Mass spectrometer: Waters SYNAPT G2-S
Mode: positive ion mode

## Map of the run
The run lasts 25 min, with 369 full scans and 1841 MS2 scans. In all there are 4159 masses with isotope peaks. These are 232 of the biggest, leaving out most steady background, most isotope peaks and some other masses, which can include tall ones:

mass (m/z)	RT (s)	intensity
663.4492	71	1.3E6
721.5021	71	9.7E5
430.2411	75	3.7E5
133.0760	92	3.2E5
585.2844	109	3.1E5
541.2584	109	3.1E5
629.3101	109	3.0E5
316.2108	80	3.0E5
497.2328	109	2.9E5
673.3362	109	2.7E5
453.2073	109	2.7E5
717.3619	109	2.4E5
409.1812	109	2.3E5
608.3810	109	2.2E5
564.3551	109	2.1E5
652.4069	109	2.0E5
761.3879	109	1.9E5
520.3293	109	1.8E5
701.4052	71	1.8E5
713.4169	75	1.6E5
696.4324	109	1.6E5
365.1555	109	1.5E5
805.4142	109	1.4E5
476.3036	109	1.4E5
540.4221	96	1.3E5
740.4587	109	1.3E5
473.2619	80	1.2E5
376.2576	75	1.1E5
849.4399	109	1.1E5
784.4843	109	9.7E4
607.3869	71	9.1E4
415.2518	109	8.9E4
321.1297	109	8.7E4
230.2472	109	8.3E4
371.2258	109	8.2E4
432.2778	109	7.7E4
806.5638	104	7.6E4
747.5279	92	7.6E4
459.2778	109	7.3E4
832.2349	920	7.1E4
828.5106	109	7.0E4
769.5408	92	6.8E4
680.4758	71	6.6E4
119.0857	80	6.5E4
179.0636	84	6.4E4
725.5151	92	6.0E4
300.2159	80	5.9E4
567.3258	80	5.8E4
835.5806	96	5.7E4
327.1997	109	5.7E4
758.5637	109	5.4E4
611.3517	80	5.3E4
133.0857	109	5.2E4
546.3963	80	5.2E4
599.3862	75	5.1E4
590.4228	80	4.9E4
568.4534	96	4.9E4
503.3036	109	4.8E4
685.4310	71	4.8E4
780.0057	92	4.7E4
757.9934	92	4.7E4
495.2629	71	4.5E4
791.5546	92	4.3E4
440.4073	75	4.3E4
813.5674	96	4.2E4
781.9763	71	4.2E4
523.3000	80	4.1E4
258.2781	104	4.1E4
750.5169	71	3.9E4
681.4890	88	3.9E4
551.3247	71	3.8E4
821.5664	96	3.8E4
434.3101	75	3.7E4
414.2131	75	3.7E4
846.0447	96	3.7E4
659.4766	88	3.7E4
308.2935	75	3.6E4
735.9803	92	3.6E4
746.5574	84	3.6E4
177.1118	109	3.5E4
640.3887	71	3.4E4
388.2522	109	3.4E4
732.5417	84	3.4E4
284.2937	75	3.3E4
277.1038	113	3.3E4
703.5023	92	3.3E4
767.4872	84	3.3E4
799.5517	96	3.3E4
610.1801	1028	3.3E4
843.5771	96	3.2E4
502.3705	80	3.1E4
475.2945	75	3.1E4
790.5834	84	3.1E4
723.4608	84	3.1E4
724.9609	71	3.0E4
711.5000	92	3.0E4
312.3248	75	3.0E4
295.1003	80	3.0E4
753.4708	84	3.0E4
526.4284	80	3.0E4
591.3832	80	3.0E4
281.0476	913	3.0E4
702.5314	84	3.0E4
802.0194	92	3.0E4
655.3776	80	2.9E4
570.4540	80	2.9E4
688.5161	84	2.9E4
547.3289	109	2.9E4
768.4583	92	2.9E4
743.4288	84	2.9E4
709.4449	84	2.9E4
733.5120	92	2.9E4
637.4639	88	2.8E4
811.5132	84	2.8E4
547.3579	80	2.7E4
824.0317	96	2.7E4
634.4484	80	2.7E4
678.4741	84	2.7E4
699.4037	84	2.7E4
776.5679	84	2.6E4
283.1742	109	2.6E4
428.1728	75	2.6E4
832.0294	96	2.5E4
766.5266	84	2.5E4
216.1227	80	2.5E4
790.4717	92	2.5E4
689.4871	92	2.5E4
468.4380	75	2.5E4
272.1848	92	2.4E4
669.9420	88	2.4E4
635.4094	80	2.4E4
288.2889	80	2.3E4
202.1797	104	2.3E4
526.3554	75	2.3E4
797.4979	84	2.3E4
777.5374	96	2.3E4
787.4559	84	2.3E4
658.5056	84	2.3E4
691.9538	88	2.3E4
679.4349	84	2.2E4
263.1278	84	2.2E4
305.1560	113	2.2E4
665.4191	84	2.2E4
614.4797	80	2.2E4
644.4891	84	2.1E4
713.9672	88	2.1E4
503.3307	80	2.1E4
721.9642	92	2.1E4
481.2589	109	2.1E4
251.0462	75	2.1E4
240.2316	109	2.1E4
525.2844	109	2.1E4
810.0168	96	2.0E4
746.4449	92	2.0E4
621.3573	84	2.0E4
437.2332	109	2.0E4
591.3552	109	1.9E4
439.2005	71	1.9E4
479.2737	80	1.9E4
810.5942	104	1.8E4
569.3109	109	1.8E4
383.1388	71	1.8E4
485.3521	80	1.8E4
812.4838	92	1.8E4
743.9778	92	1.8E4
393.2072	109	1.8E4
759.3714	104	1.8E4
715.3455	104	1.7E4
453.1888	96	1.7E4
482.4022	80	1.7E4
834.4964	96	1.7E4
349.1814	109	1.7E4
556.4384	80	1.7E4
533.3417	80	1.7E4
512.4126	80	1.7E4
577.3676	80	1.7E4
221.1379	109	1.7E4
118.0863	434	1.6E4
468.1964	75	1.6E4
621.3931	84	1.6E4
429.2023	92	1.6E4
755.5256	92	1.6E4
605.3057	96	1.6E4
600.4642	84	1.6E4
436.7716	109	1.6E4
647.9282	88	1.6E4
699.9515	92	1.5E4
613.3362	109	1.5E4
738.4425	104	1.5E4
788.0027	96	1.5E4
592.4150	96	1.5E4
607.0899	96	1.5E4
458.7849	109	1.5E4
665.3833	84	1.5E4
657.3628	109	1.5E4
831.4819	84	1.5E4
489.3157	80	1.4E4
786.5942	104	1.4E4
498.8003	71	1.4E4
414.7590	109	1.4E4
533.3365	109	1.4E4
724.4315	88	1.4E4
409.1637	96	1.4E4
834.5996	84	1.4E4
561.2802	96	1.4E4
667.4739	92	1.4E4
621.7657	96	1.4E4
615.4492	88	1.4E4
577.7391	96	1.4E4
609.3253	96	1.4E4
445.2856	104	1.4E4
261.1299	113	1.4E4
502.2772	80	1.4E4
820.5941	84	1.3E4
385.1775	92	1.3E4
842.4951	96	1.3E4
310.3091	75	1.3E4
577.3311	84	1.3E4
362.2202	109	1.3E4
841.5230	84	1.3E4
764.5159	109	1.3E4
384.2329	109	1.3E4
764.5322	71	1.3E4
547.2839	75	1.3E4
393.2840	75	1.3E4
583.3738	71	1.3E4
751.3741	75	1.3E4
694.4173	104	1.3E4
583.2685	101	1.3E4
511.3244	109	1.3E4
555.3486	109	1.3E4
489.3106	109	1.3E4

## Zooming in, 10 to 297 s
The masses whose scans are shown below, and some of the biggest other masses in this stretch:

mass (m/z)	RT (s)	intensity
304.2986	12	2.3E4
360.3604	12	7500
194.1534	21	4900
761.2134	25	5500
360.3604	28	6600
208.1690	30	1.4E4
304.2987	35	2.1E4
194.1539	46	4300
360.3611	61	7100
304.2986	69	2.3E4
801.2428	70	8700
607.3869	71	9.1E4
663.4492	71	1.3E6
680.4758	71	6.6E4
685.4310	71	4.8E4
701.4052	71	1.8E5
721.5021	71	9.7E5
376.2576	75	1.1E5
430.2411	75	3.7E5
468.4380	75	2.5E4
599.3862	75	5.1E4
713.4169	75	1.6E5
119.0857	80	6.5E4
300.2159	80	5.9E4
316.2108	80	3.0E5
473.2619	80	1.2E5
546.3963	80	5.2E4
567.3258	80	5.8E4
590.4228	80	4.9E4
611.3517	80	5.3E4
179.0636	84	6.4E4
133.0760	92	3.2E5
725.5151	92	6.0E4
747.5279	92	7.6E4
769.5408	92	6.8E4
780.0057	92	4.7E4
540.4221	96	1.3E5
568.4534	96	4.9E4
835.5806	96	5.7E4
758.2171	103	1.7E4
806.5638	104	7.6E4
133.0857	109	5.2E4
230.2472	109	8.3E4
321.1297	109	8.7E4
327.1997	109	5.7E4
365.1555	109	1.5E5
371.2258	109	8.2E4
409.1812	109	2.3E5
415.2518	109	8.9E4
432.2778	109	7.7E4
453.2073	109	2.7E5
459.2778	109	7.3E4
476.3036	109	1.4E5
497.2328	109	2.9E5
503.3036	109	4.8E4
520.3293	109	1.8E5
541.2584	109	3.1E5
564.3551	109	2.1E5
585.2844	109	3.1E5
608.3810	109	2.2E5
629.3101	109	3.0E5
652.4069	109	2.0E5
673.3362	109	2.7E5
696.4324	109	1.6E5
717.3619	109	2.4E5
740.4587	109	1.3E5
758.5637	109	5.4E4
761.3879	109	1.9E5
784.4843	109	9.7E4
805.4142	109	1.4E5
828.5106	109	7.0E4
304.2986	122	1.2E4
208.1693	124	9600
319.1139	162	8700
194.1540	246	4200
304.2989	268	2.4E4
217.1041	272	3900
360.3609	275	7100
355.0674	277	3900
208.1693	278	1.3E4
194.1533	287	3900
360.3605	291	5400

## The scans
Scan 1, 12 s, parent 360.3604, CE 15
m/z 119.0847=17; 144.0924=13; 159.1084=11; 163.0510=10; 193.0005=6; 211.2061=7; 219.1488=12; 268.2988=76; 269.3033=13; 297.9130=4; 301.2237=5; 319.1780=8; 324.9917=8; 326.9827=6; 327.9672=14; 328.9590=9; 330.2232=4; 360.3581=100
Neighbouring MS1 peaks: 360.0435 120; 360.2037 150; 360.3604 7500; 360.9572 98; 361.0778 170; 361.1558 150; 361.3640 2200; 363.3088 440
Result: [M]+ of C25H46N; a weak lead is Cetalkonium, CCCCCCCCCCCCCCCC[N+](C)(C)Cc1ccccc1 or something close to it.

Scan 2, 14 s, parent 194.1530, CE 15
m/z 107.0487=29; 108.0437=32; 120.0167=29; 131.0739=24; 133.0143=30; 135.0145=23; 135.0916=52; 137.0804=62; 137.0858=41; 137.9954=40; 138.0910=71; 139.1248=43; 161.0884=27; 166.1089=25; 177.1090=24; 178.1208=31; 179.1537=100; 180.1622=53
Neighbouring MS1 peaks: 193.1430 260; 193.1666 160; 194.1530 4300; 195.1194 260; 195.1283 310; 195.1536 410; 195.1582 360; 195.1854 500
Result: Ion formula probably C12H20NO+. This scan alone may not settle the call. Much of the strong signal is not assigned to this ion.

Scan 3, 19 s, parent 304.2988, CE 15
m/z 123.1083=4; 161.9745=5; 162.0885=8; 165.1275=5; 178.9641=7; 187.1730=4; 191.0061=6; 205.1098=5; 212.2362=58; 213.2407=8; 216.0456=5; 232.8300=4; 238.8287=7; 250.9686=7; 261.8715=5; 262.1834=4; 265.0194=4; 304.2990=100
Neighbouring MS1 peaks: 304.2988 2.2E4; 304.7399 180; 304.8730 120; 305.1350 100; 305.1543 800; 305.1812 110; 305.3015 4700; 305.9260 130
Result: [M]+ of C21H38N; a weak lead is Benzododecinium, CCCCCCCCCCCC[N+](C)(C)Cc1ccccc1 or something close to it. (p = 0.56). Likely class: Benzene and substituted derivatives.
Peak assignments: 304.2990 C21H38N+ precursor; 212.2362 C14H30N+ (C7H8 lost)

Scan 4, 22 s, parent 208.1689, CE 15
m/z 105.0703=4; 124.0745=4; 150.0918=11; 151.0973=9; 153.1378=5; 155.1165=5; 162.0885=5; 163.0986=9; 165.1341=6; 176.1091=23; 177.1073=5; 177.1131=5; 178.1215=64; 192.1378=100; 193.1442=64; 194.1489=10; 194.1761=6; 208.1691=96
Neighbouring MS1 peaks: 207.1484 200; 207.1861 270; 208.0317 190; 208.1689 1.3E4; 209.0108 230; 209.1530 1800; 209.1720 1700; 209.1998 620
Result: Ion formula probably C13H22NO+. Another ion of the same compound would help confirm this.

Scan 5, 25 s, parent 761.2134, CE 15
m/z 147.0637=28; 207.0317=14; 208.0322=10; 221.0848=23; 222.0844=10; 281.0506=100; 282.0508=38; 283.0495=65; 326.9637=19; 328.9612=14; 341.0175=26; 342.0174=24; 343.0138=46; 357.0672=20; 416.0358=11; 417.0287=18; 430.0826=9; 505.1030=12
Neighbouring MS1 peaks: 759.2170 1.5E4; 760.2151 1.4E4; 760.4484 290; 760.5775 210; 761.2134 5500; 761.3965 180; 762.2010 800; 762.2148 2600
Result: Reads as siloxane background ion. This scan alone may not settle the call. (p = 0.93)

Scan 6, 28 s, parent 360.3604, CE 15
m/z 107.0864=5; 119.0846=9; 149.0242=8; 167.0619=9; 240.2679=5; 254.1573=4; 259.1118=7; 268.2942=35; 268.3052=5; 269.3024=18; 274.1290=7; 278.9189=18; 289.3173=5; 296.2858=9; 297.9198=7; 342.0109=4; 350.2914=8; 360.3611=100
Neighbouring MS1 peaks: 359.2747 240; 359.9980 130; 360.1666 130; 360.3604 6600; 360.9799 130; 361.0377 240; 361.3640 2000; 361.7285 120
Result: Composition C25H46N+; not identified further. This scan alone may not settle the call.

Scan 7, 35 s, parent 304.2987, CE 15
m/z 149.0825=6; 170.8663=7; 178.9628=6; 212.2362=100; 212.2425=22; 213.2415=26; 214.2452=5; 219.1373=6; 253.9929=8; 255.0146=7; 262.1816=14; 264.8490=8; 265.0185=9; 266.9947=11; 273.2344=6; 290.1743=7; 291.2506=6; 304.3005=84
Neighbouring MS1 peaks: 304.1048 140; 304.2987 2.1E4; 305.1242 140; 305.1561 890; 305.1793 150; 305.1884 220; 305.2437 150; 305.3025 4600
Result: [M]+ of C21H38N; a weak lead is Benzododecinium, CCCCCCCCCCCC[N+](C)(C)Cc1ccccc1 or something close to it. (p = 0.56). Likely class: Benzene and substituted derivatives.
Peak assignments: 304.3005 C21H38N+ precursor; 212.2362 C14H30N+ (C7H8 lost)

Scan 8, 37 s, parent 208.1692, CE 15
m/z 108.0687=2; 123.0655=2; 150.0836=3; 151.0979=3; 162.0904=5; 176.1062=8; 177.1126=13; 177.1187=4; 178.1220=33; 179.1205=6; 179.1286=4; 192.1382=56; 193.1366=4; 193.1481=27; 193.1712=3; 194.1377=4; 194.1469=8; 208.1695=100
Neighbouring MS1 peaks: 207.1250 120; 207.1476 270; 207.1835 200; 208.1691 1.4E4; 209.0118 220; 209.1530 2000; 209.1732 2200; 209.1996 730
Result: Ion formula probably C13H22NO+. Another ion of the same compound would help confirm this. (p = 0.79).
Peak assignments: 208.1695 C13H22NO+ precursor; 192.1382 C12H18NO+ (CH4 lost); 178.1220 C11H16NO+ (C2H6 lost)

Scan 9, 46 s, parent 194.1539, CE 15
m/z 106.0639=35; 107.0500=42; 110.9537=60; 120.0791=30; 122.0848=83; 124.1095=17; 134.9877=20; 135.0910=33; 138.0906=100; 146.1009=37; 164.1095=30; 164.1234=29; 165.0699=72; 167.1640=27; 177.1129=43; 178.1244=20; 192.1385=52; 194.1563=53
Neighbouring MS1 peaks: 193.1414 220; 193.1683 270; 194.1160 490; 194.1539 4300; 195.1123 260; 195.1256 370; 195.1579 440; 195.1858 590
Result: Fragments with one fitting formula: 107.0500 C7H7O+.

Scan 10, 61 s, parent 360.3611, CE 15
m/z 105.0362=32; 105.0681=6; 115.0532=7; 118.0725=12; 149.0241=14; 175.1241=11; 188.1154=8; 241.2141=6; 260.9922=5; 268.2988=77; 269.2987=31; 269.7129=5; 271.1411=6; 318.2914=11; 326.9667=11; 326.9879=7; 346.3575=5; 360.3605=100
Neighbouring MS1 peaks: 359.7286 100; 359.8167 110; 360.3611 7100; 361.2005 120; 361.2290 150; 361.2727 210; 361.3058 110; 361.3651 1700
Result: [M]+ of C25H46N; a weak lead is Cetalkonium, CCCCCCCCCCCCCCCC[N+](C)(C)Cc1ccccc1 or something close to it.

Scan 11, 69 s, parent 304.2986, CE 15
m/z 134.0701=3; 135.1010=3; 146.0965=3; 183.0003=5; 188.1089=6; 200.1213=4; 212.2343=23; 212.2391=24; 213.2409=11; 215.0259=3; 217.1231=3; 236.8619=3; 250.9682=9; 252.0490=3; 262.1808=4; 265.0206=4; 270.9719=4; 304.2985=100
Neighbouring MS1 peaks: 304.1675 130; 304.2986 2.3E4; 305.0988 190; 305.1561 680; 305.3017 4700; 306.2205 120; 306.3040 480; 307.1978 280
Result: [M]+ of C21H38N; a weak lead is Benzododecinium, CCCCCCCCCCCC[N+](C)(C)Cc1ccccc1 or something close to it.

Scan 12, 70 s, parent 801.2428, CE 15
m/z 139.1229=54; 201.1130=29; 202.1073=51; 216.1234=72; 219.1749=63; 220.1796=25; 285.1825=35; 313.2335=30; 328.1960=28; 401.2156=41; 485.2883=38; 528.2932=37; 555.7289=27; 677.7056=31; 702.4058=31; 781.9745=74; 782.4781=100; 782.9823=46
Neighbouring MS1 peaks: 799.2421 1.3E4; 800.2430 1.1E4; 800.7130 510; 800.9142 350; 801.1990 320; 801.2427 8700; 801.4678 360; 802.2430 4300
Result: Fragments with one fitting formula: 139.1229 C8H15N2+.

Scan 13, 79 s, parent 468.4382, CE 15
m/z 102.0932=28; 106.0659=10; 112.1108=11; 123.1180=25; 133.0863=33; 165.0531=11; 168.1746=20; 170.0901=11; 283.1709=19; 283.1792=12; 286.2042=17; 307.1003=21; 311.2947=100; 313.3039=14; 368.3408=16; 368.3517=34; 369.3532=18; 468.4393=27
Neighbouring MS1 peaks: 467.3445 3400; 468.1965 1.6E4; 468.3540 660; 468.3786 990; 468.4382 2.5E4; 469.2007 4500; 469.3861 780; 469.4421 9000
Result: Ion formula probably C29H58NO3+. The call may need more than this one scan. (p = 0.56).
Peak assignments: 468.4393 C29H58NO3+ precursor; 369.3532 C27H45+; 368.3517 C23H46NO2+ (C6H12O lost); 311.2947 C20H39O2+ (C9H19NO lost); 168.1746 C11H22N+; 123.1180 C9H15+; 106.0659 C7H8N+

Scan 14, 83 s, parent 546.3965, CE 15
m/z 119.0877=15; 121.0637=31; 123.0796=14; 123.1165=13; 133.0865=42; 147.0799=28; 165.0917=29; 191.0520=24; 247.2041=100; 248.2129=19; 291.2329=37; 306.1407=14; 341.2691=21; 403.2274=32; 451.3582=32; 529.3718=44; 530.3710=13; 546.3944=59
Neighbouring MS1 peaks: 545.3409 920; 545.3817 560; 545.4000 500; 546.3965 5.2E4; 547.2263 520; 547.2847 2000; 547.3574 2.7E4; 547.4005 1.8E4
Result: Losses from the precursor: NH3 to 529.3718. Fragments with one fitting formula: 123.1165 C9H15+.

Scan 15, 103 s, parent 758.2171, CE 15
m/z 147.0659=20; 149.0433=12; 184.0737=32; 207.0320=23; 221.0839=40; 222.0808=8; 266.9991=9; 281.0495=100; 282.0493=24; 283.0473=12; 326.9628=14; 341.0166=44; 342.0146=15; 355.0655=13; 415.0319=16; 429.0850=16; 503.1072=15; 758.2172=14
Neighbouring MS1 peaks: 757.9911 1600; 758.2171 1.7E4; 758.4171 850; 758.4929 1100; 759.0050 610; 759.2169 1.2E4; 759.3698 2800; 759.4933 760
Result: Reads as siloxane background ion. (p = 0.95)

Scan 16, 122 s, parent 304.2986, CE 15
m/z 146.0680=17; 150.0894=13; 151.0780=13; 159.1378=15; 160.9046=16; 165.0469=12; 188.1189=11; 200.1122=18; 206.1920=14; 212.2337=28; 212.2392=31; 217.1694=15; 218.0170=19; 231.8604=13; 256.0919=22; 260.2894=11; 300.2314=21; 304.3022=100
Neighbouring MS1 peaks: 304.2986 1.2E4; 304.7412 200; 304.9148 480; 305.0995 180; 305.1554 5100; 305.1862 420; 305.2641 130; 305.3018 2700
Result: Ion formula probably C21H38N+. Much of the strong signal is not assigned to this ion.

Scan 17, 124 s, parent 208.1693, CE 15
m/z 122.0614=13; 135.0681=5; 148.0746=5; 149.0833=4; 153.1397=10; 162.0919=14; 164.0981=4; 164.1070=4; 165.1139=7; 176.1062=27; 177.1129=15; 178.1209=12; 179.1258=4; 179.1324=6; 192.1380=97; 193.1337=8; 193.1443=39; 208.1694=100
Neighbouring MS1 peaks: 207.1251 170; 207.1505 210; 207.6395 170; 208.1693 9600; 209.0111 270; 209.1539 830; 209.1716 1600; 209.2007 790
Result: Ion formula probably C13H22NO+. Another ion of the same compound would help confirm this.

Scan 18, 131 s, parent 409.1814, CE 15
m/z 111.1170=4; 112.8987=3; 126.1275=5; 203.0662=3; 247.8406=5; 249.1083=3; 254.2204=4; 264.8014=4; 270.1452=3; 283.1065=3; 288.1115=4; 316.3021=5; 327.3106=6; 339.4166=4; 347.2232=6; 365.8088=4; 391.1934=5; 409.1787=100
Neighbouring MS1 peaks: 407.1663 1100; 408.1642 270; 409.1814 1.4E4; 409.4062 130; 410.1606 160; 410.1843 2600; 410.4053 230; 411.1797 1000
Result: Fragments with one fitting formula: 126.1275 C8H16N+, 111.1170 C8H15+.

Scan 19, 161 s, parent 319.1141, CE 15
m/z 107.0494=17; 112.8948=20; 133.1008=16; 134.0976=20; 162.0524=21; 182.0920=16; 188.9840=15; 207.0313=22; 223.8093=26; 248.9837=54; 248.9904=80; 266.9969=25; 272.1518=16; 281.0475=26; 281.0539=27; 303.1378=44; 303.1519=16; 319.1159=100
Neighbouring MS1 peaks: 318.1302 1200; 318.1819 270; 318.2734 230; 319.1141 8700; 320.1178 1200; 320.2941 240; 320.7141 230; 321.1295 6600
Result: Fragments with one fitting formula: 134.0976 C9H12N+, 133.1008 C10H13+.

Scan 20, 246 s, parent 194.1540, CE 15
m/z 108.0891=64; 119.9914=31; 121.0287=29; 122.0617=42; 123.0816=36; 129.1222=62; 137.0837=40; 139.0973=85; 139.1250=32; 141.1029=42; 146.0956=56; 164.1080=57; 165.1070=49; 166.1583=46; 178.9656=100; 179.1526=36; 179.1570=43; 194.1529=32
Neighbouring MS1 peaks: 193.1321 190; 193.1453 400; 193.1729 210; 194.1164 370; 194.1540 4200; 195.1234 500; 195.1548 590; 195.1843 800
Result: Ion formula probably C12H20NO+. This scan alone may not settle the call. Much of the strong signal is not assigned to this ion.

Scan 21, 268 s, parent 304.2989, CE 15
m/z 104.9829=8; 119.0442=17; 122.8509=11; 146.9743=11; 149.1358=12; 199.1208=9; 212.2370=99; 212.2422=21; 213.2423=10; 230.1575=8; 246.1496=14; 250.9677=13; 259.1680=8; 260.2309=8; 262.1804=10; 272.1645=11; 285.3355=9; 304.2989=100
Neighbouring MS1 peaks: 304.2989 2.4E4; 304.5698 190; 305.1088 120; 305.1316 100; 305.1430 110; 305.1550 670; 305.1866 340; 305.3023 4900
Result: [M]+ of C21H38N; a weak lead is Benzododecinium, CCCCCCCCCCCC[N+](C)(C)Cc1ccccc1 or something close to it.

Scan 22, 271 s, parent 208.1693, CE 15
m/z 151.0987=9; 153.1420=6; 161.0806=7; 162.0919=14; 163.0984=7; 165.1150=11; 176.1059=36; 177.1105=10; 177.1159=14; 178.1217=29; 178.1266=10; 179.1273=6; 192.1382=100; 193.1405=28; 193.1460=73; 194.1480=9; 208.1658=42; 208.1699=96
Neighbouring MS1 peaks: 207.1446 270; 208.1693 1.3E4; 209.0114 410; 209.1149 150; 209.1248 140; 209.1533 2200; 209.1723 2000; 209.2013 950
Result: Ion formula probably C13H22NO+. (p = 0.57).
Candidates for C13H21NO [M+H]+, with the chance of each: CC(C)(C)c1ccc(O)c(C(C)(C)C)n1 (in silico), p=0.13; other, p=0.87
Peak assignments: 208.1699 C13H22NO+ precursor; 193.1460 C12H19NO+•; 192.1382 C12H18NO+ (CH4 lost); 178.1217 C11H16NO+ (C2H6 lost); 165.1150 C10H15NO+•

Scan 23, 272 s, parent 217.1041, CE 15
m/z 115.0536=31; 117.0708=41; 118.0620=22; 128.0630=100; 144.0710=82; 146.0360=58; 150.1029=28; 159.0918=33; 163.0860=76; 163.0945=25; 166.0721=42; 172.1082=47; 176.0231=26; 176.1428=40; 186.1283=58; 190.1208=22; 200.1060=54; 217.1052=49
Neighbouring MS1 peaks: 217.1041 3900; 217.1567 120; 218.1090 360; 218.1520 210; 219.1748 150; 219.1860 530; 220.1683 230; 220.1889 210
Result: Fragments with one fitting formula: 117.0708 C9H9+.

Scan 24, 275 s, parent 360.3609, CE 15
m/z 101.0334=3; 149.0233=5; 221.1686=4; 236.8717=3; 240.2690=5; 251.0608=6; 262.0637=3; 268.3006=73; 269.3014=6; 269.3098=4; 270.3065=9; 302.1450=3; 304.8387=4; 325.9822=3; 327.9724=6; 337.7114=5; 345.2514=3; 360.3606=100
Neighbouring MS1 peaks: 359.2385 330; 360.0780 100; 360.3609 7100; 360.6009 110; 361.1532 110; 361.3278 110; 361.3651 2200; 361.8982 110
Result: [M]+ of C25H46N; a weak lead is Cetalkonium, CCCCCCCCCCCCCCCC[N+](C)(C)Cc1ccccc1 or something close to it. (p = 0.62). Likely class: Benzene and substituted derivatives.
Peak assignments: 360.3606 C25H46N+ precursor; 268.3006 C18H38N+ (C7H8 lost); 240.2690 C16H34N+ (C9H12 lost)

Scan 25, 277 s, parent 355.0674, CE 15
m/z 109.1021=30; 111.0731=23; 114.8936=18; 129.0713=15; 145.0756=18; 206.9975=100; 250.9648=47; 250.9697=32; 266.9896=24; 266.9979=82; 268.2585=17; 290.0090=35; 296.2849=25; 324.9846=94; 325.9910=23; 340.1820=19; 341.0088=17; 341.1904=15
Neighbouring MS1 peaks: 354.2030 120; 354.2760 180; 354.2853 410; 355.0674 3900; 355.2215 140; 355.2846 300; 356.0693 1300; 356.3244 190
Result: Fragments with one fitting formula: 129.0713 C10H9+, 109.1021 C8H13+.

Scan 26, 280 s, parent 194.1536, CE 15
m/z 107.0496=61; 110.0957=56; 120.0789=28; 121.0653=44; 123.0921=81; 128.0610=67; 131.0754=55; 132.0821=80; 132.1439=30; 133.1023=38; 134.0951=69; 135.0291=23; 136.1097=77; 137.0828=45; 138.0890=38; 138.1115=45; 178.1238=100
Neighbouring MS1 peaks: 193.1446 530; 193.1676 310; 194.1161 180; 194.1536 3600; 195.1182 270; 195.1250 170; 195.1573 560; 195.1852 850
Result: Ion formula probably C12H20NO+.

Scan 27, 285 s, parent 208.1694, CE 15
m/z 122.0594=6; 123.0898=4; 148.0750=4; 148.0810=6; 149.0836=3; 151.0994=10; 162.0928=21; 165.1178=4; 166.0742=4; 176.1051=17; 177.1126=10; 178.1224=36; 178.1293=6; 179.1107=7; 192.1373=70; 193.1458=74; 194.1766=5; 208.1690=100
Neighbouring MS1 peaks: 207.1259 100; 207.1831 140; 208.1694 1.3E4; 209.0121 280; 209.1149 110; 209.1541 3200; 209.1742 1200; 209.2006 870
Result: Ion formula probably C13H22NO+. (p = 0.57).
Candidates for C13H21NO [M+H]+, with the chance of each: CC(C)(C)c1ccc(O)c(C(C)(C)C)n1 (in silico), p=0.13; other, p=0.87
Peak assignments: 208.1690 C13H22NO+ precursor; 193.1458 C12H19NO+•; 192.1373 C12H18NO+ (CH4 lost); 178.1224 C11H16NO+ (C2H6 lost); 151.0994 C9H13NO+•; 122.0594 C7H8NO+ (C6H14 lost)

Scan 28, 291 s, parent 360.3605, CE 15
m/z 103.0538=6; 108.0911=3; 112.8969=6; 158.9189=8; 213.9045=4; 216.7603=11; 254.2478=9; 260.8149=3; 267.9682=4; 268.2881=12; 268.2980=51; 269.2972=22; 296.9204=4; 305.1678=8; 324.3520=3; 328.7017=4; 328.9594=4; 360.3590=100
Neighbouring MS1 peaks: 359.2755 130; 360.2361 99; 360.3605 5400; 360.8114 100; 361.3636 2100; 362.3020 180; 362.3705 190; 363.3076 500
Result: Losses from the precursor: C3H9NO2 to 269.2972.

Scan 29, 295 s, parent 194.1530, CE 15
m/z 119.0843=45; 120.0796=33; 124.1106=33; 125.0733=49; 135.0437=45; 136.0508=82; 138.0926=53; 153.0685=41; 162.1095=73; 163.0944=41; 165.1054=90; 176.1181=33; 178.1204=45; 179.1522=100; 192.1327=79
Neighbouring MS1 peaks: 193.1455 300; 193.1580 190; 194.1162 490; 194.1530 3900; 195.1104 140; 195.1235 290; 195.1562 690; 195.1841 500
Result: Ion formula probably C12H20NO+. The call may need more than this one scan. Much of the strong signal is not assigned to this ion.

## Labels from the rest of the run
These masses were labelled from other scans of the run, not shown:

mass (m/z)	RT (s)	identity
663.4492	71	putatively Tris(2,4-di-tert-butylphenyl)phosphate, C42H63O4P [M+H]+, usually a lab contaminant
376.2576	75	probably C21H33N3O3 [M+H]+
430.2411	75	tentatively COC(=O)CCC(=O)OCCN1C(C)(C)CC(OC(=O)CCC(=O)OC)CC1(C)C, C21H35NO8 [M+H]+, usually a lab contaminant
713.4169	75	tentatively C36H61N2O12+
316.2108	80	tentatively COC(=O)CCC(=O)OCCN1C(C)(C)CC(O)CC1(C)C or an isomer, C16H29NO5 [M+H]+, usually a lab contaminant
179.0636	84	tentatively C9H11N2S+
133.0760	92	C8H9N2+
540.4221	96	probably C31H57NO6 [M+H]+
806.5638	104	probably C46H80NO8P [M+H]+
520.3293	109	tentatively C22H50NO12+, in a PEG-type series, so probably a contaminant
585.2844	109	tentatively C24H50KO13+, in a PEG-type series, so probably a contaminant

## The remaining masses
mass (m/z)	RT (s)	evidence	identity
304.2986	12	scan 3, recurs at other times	tentatively Benzododecinium or an isomer, C21H38N [M]+, usually a lab contaminant (perhaps background, or a peak's tail)
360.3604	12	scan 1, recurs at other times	tentatively Cetalkonium or an isomer, C25H46N [M]+, usually a lab contaminant (perhaps background, or a peak's tail)
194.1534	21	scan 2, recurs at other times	tentatively C12H20NO+ (the spectrum may be mixed) (perhaps background, or a peak's tail)
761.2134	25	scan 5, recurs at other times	probably a siloxane background ion (perhaps background, or a peak's tail)
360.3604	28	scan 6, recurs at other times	probably C25H46N+ (perhaps background, or a peak's tail)
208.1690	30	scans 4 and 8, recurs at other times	tentatively C13H22NO+ (perhaps background, or a peak's tail)
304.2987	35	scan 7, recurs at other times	tentatively Benzododecinium or an isomer, C21H38N [M]+, usually a lab contaminant (perhaps background, or a peak's tail)
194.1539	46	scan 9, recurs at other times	unlabelled (perhaps background, or a peak's tail)
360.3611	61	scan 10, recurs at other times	tentatively Cetalkonium or an isomer, C25H46N [M]+, usually a lab contaminant (perhaps background, or a peak's tail)
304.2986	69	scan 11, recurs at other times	tentatively Benzododecinium or an isomer, C21H38N [M]+, usually a lab contaminant (perhaps background, or a peak's tail)
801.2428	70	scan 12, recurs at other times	unlabelled (perhaps background, or a peak's tail)
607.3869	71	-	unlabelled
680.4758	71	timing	probably [M+NH4]+ of the molecule that gives 663.4492 (putatively Tris(2,4-di-tert-butylphenyl)phosphate), usually a lab contaminant
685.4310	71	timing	probably [M+Na]+ of the molecule that gives 663.4492 (putatively Tris(2,4-di-tert-butylphenyl)phosphate), usually a lab contaminant
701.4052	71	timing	probably [M+K]+ of the molecule that gives 663.4492 (putatively Tris(2,4-di-tert-butylphenyl)phosphate), usually a lab contaminant
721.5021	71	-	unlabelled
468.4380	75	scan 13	tentatively C29H58NO3+
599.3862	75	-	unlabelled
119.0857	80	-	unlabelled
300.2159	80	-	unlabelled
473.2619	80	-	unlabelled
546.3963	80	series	likely a PEG-type polymer or detergent, in a series with steps of C2H4O
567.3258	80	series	likely a PEG-type polymer or detergent, in a series with steps of C2H4O
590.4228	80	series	likely a PEG-type polymer or detergent, in a series with steps of C2H4O
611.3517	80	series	likely a PEG-type polymer or detergent, in a series with steps of C2H4O
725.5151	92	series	likely a PEG-type polymer or detergent, in a series with steps of C2H4O
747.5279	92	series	likely a PEG-type polymer or detergent, in a series with steps of C2H4O
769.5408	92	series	likely a PEG-type polymer or detergent, in a series with steps of C2H4O
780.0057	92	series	likely a PEG-type polymer or detergent, in a series with steps of C2H4O
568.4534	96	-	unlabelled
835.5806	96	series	likely a PEG-type polymer or detergent, in a series with steps of C2H4O
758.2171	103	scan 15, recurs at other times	probably a siloxane background ion (perhaps background, or a peak's tail)
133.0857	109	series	likely a PEG-type polymer or detergent, in a series with steps of C2H4O
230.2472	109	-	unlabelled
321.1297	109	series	likely a PEG-type polymer or detergent, in a series with steps of C2H4O
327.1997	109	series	likely a PEG-type polymer or detergent, in a series with steps of C2H4O
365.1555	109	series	likely a PEG-type polymer or detergent, in a series with steps of C2H4O
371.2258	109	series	likely a PEG-type polymer or detergent, in a series with steps of C2H4O
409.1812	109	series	likely a PEG-type polymer or detergent, in a series with steps of C2H4O
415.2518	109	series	likely a PEG-type polymer or detergent, in a series with steps of C2H4O
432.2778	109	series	likely a PEG-type polymer or detergent, in a series with steps of C2H4O
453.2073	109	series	likely a PEG-type polymer or detergent, in a series with steps of C2H4O
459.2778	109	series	likely a PEG-type polymer or detergent, in a series with steps of C2H4O
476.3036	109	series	likely a PEG-type polymer or detergent, in a series with steps of C2H4O
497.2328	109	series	likely a PEG-type polymer or detergent, in a series with steps of C2H4O
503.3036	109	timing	probably [M+H]+ of the molecule that gives 520.3293 (tentatively C22H46O12), in a PEG-type series, so probably a contaminant
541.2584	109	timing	probably [M+K]+ of the molecule that gives 520.3293 (tentatively C22H46O12), in a PEG-type series, so probably a contaminant
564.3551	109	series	likely a PEG-type polymer or detergent, in a series with steps of C2H4O
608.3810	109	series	likely a PEG-type polymer or detergent, in a series with steps of C2H4O
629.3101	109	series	likely a PEG-type polymer or detergent, in a series with steps of C2H4O
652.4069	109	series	likely a PEG-type polymer or detergent, in a series with steps of C2H4O
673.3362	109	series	likely a PEG-type polymer or detergent, in a series with steps of C2H4O
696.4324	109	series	likely a PEG-type polymer or detergent, in a series with steps of C2H4O
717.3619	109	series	likely a PEG-type polymer or detergent, in a series with steps of C2H4O
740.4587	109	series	likely a PEG-type polymer or detergent, in a series with steps of C2H4O
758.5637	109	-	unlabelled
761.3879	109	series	likely a PEG-type polymer or detergent, in a series with steps of C2H4O
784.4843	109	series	likely a PEG-type polymer or detergent, in a series with steps of C2H4O
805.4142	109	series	likely a PEG-type polymer or detergent, in a series with steps of C2H4O
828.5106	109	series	likely a PEG-type polymer or detergent, in a series with steps of C2H4O
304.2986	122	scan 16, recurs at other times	tentatively C21H38N+ (the spectrum may be mixed) (perhaps background, or a peak's tail)
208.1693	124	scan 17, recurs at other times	tentatively C13H22NO+ (perhaps background, or a peak's tail)
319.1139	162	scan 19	unlabelled
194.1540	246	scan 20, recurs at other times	tentatively C12H20NO+ (the spectrum may be mixed) (perhaps background, or a peak's tail)
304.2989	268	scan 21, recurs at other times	tentatively Benzododecinium or an isomer, C21H38N [M]+, usually a lab contaminant (perhaps background, or a peak's tail)
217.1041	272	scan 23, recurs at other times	unlabelled (perhaps background, or a peak's tail)
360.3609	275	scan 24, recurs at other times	tentatively Cetalkonium or an isomer, C25H46N [M]+, usually a lab contaminant (perhaps background, or a peak's tail)
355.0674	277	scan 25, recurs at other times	unlabelled (perhaps background, or a peak's tail)
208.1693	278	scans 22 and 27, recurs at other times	tentatively C13H22NO+ (perhaps background, or a peak's tail)
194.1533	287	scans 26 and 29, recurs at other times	tentatively C12H20NO+ (perhaps background, or a peak's tail)
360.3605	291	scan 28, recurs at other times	unlabelled (perhaps background, or a peak's tail)

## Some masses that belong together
- At 71 s, 4 masses probably come from one molecule, putatively Tris(2,4-di-tert-butylphenyl)phosphate (C42H63O4P), usually a lab contaminant: 663.4492 [M+H]+, 685.4310 [M+Na]+, 680.4758 [M+NH4]+ and 701.4052 [M+K]+.
- At 109 s, 3 masses probably come from one molecule, C22H46O12, in a PEG-type series, so probably a contaminant: 520.3293 [M+NH4]+, 503.3036 [M+H]+ and 541.2584 [M+K]+.